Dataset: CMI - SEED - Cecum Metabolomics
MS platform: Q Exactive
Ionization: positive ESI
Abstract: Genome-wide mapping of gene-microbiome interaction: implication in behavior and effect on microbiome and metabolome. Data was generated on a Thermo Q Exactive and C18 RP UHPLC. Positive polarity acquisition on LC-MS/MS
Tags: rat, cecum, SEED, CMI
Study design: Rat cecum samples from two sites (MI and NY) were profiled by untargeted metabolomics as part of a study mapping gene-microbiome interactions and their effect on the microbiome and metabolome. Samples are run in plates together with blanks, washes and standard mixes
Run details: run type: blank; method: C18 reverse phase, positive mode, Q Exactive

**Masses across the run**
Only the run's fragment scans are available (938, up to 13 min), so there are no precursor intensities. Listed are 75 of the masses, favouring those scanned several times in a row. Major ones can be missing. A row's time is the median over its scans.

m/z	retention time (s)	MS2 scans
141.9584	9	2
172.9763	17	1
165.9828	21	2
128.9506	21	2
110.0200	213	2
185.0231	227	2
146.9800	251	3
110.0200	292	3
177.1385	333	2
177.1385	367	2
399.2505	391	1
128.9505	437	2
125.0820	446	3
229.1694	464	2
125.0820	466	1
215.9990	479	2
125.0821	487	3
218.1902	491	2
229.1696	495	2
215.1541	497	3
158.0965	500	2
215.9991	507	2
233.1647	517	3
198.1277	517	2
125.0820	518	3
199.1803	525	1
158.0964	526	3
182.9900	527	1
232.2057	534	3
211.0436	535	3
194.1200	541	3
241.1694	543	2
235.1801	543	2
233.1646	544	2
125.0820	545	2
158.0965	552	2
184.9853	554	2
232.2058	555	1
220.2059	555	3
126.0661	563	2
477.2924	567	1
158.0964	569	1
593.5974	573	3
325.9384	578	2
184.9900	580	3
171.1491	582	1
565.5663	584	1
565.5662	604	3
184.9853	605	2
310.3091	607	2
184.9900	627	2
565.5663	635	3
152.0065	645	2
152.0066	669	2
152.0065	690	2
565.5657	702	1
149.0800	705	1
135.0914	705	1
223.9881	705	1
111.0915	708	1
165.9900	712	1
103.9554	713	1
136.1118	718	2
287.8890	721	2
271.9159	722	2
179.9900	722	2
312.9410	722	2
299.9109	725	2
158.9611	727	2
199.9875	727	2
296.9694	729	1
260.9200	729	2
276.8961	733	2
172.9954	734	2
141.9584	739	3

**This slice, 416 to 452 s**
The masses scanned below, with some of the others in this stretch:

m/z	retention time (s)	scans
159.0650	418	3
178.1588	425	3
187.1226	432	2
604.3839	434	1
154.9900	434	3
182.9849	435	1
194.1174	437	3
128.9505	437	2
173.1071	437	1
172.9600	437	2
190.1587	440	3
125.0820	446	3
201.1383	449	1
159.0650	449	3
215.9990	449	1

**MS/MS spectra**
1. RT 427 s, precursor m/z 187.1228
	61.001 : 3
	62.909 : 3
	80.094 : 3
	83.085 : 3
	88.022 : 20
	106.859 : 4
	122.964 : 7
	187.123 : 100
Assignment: Best ion formula, uncertain: C12H15N2+. This scan alone may not settle the call.

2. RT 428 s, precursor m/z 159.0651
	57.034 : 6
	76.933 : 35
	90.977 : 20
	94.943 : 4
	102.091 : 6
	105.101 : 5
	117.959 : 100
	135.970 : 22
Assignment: Reads as inorganic or metal-containing ion. (p = 0.80)

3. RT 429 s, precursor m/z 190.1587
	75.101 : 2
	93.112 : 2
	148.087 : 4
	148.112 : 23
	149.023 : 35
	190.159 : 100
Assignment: The ion is C13H20N+.

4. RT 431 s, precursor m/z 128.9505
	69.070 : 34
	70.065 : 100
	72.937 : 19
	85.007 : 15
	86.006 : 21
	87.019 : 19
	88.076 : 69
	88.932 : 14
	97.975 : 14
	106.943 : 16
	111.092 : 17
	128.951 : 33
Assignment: Likely iron adduct ion: FeC2H3NO2+. This scan alone may not settle the call. (p = 0.95)

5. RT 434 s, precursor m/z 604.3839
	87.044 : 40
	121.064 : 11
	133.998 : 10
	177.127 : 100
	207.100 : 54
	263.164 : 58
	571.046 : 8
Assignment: Likely Cc1cc(CCC(=O)OCCOCCOCCOC(=O)CCc2cc(C)c(O)c(C(C)(C)C)c2)cc(C(C)(C)C)c1O (C34H50O8, [M+NH4]+). (p = 0.84). Likely class: Benzene and substituted derivatives.
Annotated peaks:
- m/z 87.044 C4H7O2+
- m/z 121.064 C8H9O+
- m/z 177.127 C12H17O+ (piece *Cc1cc(C)c(O)c(C(C)(C)C)c1)
- m/z 263.164 C16H23O3+ (piece *CCOC(=O)CCc1cc(C)c(O)c(C(C)(C)C)c1)
Structure candidates for C34H50O8 [M+NH4]+, most likely first:
- Cc1cc(CCC(=O)OCCOCCOCCOC(=O)CCc2cc(C)c(O)c(C(C)(C)C)c2)cc(C(C)(C)C)c1O 0.84
- something else 0.16

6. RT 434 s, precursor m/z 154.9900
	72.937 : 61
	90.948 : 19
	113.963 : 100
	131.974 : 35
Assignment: Reads as inorganic or metal-containing ion. (p = 0.80)

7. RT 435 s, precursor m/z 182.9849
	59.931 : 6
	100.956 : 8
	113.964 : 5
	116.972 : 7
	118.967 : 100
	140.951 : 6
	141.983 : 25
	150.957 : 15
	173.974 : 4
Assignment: Reads as inorganic or metal-containing ion. (p = 0.80)

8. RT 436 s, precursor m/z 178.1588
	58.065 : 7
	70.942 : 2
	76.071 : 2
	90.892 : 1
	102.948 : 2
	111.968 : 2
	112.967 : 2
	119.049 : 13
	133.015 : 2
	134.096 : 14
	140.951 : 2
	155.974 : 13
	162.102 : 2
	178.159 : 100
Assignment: Best ion formula, uncertain: C12H20N+.

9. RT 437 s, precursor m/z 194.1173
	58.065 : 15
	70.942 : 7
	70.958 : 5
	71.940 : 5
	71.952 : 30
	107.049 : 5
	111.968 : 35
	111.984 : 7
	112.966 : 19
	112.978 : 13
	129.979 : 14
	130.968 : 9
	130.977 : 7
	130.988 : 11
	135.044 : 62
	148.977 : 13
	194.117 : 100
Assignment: Likely formula C11H16NO2 ([M]+, ion C11H16NO2+).

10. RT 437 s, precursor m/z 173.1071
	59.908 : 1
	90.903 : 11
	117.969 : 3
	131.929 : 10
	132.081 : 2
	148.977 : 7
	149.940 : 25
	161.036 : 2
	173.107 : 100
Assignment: Reads as inorganic or metal-containing ion. (p = 0.80)

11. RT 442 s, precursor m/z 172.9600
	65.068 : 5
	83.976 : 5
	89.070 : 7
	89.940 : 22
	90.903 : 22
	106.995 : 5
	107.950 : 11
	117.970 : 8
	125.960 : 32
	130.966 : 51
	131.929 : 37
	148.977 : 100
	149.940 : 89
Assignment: Reads as inorganic or metal-containing ion. (p = 0.80)

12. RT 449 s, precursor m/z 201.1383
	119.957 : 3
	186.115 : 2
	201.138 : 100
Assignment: The ion is C13H17N2+. This scan alone may not settle the call.

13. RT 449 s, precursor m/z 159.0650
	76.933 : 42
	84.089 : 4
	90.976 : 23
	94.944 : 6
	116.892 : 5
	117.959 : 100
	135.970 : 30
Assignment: Reads as inorganic or metal-containing ion. (p = 0.80)

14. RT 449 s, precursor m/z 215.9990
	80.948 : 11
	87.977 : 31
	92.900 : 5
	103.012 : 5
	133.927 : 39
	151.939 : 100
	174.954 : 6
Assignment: Reads as inorganic or metal-containing ion. (p = 0.80)

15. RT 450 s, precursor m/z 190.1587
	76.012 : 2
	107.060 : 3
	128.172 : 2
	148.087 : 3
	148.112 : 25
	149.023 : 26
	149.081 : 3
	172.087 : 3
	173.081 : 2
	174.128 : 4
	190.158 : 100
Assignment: The ion is C13H20N+.

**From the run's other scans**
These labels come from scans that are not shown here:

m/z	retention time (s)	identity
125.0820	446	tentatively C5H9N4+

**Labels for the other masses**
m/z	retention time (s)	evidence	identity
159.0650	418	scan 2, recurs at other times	probably an inorganic or metal-containing ion (perhaps background, or a peak's tail)
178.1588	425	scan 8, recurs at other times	tentatively C12H20N+ (perhaps background, or a peak's tail)
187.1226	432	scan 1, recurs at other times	tentatively C12H15N2+ (perhaps background, or a peak's tail)
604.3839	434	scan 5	likely Cc1cc(CCC(=O)OCCOCCOCCOC(=O)CCc2cc(C)c(O)c(C(C)(C)C)c2)cc(C(C)(C)C)c1O, C34H50O8 [M+NH4]+, usually a lab contaminant
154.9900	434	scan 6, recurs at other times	probably an inorganic or metal-containing ion (perhaps background, or a peak's tail)
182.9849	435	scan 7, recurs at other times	probably an inorganic or metal-containing ion (perhaps background, or a peak's tail)
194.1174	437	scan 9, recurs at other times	probably C11H16NO2 [M]+ (perhaps background, or a peak's tail)
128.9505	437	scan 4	probably an iron adduct ion
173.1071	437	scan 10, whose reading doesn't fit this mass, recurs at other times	unassigned (perhaps background, or a peak's tail)
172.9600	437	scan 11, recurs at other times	probably an inorganic or metal-containing ion (perhaps background, or a peak's tail)
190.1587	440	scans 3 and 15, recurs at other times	probably C13H20N+ (perhaps background, or a peak's tail)
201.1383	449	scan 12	probably C13H17N2+
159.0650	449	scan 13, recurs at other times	probably an inorganic or metal-containing ion (perhaps background, or a peak's tail)
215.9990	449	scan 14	probably an inorganic or metal-containing ion